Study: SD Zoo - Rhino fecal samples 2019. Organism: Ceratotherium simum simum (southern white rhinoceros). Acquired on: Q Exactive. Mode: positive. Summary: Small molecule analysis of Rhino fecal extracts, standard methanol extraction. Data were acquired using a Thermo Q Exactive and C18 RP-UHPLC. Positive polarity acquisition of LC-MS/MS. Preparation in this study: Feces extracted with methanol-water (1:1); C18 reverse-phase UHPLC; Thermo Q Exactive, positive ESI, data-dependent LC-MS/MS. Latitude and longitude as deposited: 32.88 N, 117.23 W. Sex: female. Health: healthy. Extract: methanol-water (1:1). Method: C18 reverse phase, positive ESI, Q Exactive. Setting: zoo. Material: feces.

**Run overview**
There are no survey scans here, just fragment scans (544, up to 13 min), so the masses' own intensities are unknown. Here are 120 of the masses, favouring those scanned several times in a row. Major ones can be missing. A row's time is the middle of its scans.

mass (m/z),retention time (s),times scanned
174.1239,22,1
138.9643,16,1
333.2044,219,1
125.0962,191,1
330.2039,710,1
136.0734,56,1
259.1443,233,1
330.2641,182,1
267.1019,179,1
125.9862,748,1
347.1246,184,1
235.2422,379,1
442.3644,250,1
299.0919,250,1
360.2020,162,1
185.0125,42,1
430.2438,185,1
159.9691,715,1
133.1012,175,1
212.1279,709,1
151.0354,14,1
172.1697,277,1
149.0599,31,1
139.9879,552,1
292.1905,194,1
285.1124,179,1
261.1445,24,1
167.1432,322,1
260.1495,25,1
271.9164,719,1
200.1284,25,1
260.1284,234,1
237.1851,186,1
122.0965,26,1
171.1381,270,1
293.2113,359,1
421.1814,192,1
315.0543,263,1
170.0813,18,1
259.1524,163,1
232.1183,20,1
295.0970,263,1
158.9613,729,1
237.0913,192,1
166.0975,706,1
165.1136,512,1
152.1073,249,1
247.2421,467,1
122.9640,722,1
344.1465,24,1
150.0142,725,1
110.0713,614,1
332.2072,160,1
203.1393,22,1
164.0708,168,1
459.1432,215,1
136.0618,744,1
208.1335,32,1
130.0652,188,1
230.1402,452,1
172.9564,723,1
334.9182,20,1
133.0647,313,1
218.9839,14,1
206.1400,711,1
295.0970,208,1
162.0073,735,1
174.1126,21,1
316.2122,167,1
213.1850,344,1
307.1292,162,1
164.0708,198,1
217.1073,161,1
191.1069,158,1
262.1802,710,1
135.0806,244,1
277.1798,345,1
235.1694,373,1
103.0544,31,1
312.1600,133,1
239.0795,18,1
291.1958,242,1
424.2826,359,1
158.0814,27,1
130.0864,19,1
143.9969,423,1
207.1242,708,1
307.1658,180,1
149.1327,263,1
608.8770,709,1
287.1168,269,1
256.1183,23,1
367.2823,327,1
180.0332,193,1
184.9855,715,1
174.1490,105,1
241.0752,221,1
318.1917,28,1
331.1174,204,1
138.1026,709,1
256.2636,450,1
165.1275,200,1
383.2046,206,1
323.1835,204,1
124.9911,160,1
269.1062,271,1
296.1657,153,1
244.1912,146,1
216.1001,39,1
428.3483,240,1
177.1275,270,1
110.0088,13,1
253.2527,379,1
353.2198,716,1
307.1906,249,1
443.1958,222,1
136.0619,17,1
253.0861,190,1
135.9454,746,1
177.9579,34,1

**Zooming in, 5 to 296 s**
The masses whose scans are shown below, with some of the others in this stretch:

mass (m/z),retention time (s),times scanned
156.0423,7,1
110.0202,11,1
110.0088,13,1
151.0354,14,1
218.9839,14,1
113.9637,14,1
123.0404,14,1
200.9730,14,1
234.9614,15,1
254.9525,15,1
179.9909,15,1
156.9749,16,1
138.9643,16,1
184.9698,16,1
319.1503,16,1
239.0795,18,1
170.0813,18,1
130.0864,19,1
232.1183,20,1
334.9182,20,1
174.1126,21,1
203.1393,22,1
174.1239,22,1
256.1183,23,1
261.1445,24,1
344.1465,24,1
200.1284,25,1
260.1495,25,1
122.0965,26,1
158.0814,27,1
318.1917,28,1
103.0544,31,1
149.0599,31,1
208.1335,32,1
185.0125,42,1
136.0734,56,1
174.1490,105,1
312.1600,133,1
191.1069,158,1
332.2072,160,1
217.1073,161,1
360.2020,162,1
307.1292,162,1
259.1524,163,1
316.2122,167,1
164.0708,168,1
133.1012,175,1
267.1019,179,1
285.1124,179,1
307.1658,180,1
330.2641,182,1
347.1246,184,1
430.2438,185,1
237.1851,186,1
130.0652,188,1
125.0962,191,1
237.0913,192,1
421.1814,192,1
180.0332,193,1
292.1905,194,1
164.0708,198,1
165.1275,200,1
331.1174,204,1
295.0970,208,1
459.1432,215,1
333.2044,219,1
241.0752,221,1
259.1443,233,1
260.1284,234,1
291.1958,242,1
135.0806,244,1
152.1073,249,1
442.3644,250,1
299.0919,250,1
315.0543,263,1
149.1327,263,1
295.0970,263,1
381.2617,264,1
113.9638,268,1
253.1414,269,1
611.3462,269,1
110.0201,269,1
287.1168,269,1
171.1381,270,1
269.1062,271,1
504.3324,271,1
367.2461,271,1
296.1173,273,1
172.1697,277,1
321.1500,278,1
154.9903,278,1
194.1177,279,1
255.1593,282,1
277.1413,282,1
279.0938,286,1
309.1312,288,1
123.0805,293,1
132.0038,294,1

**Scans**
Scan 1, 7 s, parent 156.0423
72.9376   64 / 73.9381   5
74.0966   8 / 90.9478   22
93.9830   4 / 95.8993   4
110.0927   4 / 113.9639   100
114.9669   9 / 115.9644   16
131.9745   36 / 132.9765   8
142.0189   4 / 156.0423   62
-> Likely inorganic or metal-containing ion. This scan alone may not settle the call.

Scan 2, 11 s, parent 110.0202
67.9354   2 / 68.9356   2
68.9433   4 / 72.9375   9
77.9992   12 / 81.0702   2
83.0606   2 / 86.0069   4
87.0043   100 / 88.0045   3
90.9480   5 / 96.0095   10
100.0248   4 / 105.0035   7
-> Likely inorganic or metal-containing ion.

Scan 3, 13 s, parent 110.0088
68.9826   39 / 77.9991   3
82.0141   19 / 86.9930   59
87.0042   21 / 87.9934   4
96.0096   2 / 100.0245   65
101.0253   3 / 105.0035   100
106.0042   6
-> Reads as magnesium adduct ion (MgC3H4NO2+).

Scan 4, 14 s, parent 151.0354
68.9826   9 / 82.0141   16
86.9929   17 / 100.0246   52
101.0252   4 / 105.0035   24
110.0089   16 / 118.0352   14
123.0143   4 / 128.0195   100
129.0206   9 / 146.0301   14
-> Reads as magnesium adduct ion (MgC5H7N2O2+).

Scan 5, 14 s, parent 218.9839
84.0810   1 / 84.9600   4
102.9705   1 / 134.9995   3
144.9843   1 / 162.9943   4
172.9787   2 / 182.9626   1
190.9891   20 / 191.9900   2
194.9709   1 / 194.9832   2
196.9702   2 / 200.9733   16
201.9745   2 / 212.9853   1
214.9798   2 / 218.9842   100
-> Ion formula probably C7H4N2NaO3S+. This spectrum alone may not be enough to confirm it.
Assigned peaks: 218.9842: precursor | 190.9891: C6H4N2NaO2S+ (CO lost) | 162.9943: C5H4N2NaOS+ (C2O2 lost) | 134.9995: C4H4N2NaS+ (C3O3 lost)

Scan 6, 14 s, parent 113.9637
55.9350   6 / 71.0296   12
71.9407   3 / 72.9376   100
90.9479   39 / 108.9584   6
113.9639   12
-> Reads as iron adduct ion (FeC2H4NO+).

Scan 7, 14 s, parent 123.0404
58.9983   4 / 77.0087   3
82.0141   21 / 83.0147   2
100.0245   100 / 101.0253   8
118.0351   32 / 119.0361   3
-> Reads as magnesium adduct ion (MgC4H7N2O+).

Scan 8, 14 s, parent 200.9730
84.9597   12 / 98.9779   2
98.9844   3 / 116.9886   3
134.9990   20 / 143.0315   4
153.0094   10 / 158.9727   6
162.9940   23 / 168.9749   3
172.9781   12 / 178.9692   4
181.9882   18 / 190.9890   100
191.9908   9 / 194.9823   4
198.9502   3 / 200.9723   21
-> Reads as magnesium adduct ion (MgC8H3NO2S+).

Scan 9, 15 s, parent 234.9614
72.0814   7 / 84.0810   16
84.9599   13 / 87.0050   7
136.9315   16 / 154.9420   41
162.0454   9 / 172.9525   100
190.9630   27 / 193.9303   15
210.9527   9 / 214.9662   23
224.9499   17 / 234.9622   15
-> Likely inorganic or metal-containing ion.

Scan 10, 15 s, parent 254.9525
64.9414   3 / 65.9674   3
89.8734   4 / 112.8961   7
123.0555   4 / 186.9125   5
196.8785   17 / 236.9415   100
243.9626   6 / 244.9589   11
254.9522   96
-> Likely inorganic or metal-containing ion.

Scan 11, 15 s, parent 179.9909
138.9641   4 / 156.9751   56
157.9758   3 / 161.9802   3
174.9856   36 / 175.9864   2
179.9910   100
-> Likely inorganic or metal-containing ion.

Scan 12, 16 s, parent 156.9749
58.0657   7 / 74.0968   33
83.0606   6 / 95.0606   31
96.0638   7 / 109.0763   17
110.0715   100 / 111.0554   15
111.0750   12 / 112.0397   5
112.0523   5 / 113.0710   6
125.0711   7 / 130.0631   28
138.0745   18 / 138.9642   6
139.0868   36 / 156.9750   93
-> Not annotated.

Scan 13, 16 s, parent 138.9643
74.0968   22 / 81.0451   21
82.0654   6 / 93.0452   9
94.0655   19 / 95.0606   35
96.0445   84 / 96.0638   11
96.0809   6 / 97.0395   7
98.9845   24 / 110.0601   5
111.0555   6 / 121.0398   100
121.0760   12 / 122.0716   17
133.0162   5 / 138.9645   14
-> No confident match or formula.

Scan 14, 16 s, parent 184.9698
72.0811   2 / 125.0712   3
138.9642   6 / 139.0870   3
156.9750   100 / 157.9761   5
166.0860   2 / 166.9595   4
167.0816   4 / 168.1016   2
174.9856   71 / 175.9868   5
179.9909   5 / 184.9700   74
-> Likely inorganic or metal-containing ion. This scan alone may not settle the call.

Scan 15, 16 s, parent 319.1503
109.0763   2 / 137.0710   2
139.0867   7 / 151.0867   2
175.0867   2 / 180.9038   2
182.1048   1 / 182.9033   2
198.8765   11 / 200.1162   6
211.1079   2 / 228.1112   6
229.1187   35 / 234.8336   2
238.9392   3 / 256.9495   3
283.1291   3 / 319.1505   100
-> Ion formula probably C13H23N2O7+. This scan alone may not settle the call.
Assigned peaks: 319.1505: precursor | 283.1291: C13H19N2O5+ (2 H2O lost) | 229.1187: C10H17N2O4+ (C3H6O3 lost) | 228.1112: C10H16N2O4+• | 211.1079: C10H15N2O3+ (C3H8O4 lost) | 175.0867: C10H11N2O+ | 151.0867: C8H11N2O+ (C5H12O6 lost) | 139.0867: C7H11N2O+ (C6H12O6 lost) | 137.0710: C7H9N2O+ (C6H14O6 lost) | 109.0763: C6H9N2+

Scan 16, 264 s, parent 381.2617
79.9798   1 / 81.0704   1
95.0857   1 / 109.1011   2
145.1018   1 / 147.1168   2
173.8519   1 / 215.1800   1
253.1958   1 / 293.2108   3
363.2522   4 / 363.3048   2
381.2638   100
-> Ion formula probably C20H38NaO5+. This scan alone may not settle the call.
Assigned peaks: 381.2638: precursor | 363.2522: C20H36NaO4+ (H2O lost) | 293.2108: C18H29O3+ | 253.1958: C19H25+ | 147.1168: C11H15+ | 145.1018: C11H13+ | 109.1011: C8H13+ | 95.0857: C7H11+ | 81.0704: C6H9+

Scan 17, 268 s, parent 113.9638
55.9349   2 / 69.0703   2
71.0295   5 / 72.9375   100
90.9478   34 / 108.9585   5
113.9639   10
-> Reads as iron adduct ion (FeC2H4NO+).

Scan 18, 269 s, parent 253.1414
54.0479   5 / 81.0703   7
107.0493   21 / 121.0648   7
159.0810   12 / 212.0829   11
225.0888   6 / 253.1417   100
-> The ion is C12H22NaO4+. This scan alone may not settle the call.
Assigned peaks: 253.1417: precursor | 121.0648: C8H9O+ | 107.0493: C7H7O+ | 81.0703: C6H9+ (C6H13NaO4 lost)

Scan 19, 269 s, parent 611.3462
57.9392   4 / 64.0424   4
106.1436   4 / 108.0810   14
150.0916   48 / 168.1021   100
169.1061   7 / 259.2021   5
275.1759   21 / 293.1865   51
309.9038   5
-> Ion formula probably C33H47N4O7+. This scan alone may not settle the call.
Assigned peaks: 293.1865: C16H25N2O3+ | 275.1759: C16H23N2O2+ | 259.2021: C13H27N2O3+ | 168.1021: C9H14NO2+ | 150.0916: C9H12NO+ | 108.0810: C7H10N+

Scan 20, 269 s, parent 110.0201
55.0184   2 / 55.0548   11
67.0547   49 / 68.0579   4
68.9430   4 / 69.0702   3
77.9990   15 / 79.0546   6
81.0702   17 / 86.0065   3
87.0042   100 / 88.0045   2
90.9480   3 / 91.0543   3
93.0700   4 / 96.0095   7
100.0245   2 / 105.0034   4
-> No confident match or formula.

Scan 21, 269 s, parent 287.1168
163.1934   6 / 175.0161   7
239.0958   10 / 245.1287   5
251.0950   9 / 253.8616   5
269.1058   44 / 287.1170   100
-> Likely metal adduct ion.

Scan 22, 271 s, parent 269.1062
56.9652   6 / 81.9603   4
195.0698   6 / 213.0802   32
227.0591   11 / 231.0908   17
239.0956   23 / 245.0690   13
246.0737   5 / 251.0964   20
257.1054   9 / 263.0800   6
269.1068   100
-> Likely metal adduct ion.

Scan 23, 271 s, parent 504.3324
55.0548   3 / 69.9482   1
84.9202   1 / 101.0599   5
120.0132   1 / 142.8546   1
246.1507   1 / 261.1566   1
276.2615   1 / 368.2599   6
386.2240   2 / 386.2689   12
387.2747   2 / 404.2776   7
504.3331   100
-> Ion C29H46NO6+, likely [M+H]+ of C29H45NO6; structure open.
Assigned peaks: 504.3331: precursor | 386.2689: C24H36NO3+ (C5H10O3 lost) | 386.2240: C27H30O2+• | 368.2599: C24H34NO2+ (C5H12O4 lost) | 101.0599: C5H9O2+ | 55.0548: C4H7+

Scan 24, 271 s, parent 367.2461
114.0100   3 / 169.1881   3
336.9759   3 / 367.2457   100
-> The ion is C19H36NaO5+. This scan alone may not settle the call.

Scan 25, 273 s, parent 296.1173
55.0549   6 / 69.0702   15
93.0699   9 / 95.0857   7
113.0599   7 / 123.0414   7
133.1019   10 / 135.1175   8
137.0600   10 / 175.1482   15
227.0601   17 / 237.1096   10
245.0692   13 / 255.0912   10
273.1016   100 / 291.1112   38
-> Fragments with one fitting formula: 137.0600 C8H9O2+, 135.1175 C10H15+, 113.0599 C6H9O2+, 95.0857 C7H11+, 93.0699 C7H9+, 69.0702 C5H9+.

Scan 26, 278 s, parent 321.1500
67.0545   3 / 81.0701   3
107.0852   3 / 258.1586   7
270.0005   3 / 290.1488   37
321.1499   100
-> Fragments with one fitting formula: 107.0852 C8H11+, 81.0701 C6H9+, 67.0545 C5H7+.

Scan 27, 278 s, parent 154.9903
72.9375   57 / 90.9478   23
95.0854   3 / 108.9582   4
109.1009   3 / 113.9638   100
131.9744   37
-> Likely inorganic or metal-containing ion.

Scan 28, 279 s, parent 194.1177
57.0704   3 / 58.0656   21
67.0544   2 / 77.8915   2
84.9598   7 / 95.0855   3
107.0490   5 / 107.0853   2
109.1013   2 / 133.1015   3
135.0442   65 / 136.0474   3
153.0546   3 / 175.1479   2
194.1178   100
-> Tentatively (4-carboxyphenyl)methyl-trimethylazanium, C[N+](C)(C)Cc1ccc(C(=O)O)cc1 (C11H16NO2, [M]+).
Possible structures for C11H16NO2 [M]+ (probability): (4-carboxyphenyl)methyl-trimethylazanium, C[N+](C)(C)Cc1ccc(C(=O)O)cc1 (0.56) | (3-carboxyphenyl)methyl-trimethylazanium, C[N+](C)(C)Cc1cccc(C(=O)O)c1 (0.06) | none of these (0.38)
Assigned peaks: 194.1178: precursor | 135.0442: C8H7O2+ (C3H9N lost) | 133.1015: C10H13+ (CH3NO2 lost) | 107.0490: C7H7O+ (C4H9NO lost) | 95.0855: C7H11+ (C4H5NO2 lost) | 58.0656: C3H8N+ (C8H8O2 lost) | 57.0704: C4H9+ (C7H7NO2 lost)

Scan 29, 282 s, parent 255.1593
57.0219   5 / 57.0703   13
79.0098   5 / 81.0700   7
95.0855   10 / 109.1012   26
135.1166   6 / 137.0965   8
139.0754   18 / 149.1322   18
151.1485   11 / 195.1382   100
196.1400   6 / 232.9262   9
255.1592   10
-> Ion C14H23O4+, likely [M+H]+ of C14H22O4; structure open.
Assigned peaks: 255.1592: precursor | 195.1382: C12H19O2+ (C2H4O2 lost) | 151.1485: C11H19+ (C3H4O4 lost) | 149.1322: C11H17+ (C3H6O4 lost) | 139.0754: C8H11O2+ (C6H12O2 lost) | 137.0965: C9H13O+ (C5H10O3 lost) | 135.1166: C10H15+ (C4H8O4 lost) | 109.1012: C8H13+ (C6H10O4 lost) | 95.0855: C7H11+ (C7H12O4 lost) | 81.0700: C6H9+ (C8H14O4 lost) | 57.0703: C4H9+ (C10H14O4 lost)

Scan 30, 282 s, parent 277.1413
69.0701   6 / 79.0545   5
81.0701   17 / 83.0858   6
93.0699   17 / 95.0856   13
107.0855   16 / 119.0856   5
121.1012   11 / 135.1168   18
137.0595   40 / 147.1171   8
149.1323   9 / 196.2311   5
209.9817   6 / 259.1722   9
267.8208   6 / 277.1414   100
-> Appears at about the same time as scan 29, and together they fit one molecule, C14H22O4, as [M+H]+ there and [M+Na]+ here. So this ion is probably C14H22NaO4+.
Assigned peaks: 277.1414: precursor | 149.1323: C11H17+ (C3H5NaO4 lost) | 147.1171: C11H15+ (C3H7NaO4 lost) | 137.0595: C8H9O2+ (C6H13NaO2 lost) | 135.1168: C10H15+ (C4H7NaO4 lost) | 121.1012: C9H13+ (C5H9NaO4 lost) | 119.0856: C9H11+ (C5H11NaO4 lost) | 107.0855: C8H11+ (C6H11NaO4 lost) | 95.0856: C7H11+ (C7H11NaO4 lost) | 93.0699: C7H9+ (C7H13NaO4 lost) | 83.0858: C6H11+ (C8H11NaO4 lost) | 81.0701: C6H9+ (C8H13NaO4 lost) | 79.0545: C6H7+ (C8H15NaO4 lost) | 69.0701: C5H9+

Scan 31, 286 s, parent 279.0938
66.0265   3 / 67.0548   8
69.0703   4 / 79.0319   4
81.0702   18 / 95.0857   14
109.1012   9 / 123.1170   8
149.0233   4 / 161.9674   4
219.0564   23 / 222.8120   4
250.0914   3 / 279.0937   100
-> The ion is C18H16OP+.

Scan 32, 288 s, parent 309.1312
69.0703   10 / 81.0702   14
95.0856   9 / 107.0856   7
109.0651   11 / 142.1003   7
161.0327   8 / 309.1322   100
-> Ion formula probably C14H22NaO6+. This scan alone may not settle the call.
Assigned peaks: 309.1322: precursor | 109.0651: C7H9O+ | 107.0856: C8H11+ | 95.0856: C7H11+ | 81.0702: C6H9+ | 69.0703: C5H9+

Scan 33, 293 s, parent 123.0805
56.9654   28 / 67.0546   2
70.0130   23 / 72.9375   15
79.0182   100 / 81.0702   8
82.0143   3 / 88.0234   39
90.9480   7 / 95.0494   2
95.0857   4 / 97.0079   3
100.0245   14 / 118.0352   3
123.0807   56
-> Ion C8H11O+, likely [M+H]+ of C8H10O; structure open.

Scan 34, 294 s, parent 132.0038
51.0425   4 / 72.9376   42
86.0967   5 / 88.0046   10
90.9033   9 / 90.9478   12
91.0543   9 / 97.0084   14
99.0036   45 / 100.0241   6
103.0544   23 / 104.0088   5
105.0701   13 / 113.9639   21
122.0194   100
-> Unknown.

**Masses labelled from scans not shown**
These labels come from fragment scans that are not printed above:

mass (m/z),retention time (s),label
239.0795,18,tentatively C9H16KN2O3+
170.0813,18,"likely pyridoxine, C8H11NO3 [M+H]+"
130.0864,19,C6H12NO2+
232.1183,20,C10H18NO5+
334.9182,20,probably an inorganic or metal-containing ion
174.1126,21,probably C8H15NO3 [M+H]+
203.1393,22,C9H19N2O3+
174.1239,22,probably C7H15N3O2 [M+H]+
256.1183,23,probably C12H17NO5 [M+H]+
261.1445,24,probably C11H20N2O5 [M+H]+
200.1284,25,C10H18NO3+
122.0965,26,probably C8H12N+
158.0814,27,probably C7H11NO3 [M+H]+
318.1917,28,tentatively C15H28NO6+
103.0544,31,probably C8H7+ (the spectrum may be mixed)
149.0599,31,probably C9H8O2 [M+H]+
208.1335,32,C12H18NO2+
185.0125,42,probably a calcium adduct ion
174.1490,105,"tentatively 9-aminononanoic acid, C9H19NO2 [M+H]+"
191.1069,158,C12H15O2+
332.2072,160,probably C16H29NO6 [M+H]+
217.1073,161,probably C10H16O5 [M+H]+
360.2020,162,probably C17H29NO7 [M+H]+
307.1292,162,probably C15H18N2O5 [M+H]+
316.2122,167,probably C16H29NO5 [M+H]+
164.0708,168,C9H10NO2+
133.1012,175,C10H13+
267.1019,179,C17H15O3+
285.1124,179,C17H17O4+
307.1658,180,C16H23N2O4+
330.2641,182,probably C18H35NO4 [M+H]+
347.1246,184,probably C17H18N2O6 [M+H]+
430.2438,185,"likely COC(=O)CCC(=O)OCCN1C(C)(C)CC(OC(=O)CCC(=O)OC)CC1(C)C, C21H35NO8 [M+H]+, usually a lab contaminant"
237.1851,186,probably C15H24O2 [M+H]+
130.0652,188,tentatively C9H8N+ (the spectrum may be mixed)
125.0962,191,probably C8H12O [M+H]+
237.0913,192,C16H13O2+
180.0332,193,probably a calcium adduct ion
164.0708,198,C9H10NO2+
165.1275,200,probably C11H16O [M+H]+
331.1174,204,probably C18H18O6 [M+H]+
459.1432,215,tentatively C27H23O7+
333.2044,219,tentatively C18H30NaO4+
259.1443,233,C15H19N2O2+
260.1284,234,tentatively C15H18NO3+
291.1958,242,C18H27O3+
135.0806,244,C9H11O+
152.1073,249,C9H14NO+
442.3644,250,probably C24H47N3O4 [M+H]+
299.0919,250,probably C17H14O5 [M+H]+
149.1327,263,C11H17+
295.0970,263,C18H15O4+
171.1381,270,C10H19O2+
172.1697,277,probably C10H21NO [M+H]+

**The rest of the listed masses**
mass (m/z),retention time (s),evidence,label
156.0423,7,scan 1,probably an inorganic or metal-containing ion
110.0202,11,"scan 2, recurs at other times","probably an inorganic or metal-containing ion (perhaps background, or a peak's tail)"
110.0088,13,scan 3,probably a magnesium adduct ion
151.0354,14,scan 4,probably a magnesium adduct ion
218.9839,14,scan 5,tentatively C7H4N2NaO3S+
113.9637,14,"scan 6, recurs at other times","probably an iron adduct ion (perhaps background, or a peak's tail)"
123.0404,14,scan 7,probably a magnesium adduct ion
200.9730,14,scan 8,probably a magnesium adduct ion
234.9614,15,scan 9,probably an inorganic or metal-containing ion
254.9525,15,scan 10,probably an inorganic or metal-containing ion
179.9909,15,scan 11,probably an inorganic or metal-containing ion
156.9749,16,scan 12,unknown
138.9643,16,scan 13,unknown
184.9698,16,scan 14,probably an inorganic or metal-containing ion
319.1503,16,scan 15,tentatively C13H23N2O7+
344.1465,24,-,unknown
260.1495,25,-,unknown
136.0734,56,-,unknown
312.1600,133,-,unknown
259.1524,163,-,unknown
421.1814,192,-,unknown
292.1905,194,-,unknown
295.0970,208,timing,probably [M+H-2H2O]+ of the molecule that gives 331.1174 (C18H18O6)
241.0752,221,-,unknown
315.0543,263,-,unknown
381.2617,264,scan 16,tentatively C20H38NaO5+
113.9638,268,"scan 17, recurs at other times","probably an iron adduct ion (perhaps background, or a peak's tail)"
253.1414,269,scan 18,probably C12H22NaO4+
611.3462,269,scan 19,tentatively C33H47N4O7+
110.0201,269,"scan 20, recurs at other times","unknown (perhaps background, or a peak's tail)"
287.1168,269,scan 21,probably a metal adduct ion
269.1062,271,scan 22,probably a metal adduct ion
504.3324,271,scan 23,probably C29H45NO6 [M+H]+
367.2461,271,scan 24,probably C19H36NaO5+
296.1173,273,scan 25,unknown
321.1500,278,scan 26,unknown
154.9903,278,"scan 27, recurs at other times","probably an inorganic or metal-containing ion (perhaps background, or a peak's tail)"
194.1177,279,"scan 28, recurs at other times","tentatively (4-carboxyphenyl)methyl-trimethylazanium, C11H16NO2 [M]+, usually a lab contaminant (perhaps background, or a peak's tail)"
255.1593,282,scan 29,probably C14H22O4 [M+H]+
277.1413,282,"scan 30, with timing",probably [M+Na]+ of the molecule that gives 255.1593 (C14H22O4)
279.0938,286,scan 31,probably C18H16OP+
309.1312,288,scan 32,tentatively C14H22NaO6+
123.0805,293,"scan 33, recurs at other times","probably C8H10O [M+H]+ (perhaps background, or a peak's tail)"
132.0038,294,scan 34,unknown

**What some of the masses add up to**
- At 204 s, 2 masses probably come from one molecule, C18H18O6: 331.1174 [M+H]+ and 295.0970 [M+H-2H2O]+.
- At 282 s, 2 masses probably come from one molecule, C14H22O4: 255.1593 [M+H]+ and 277.1413 [M+Na]+.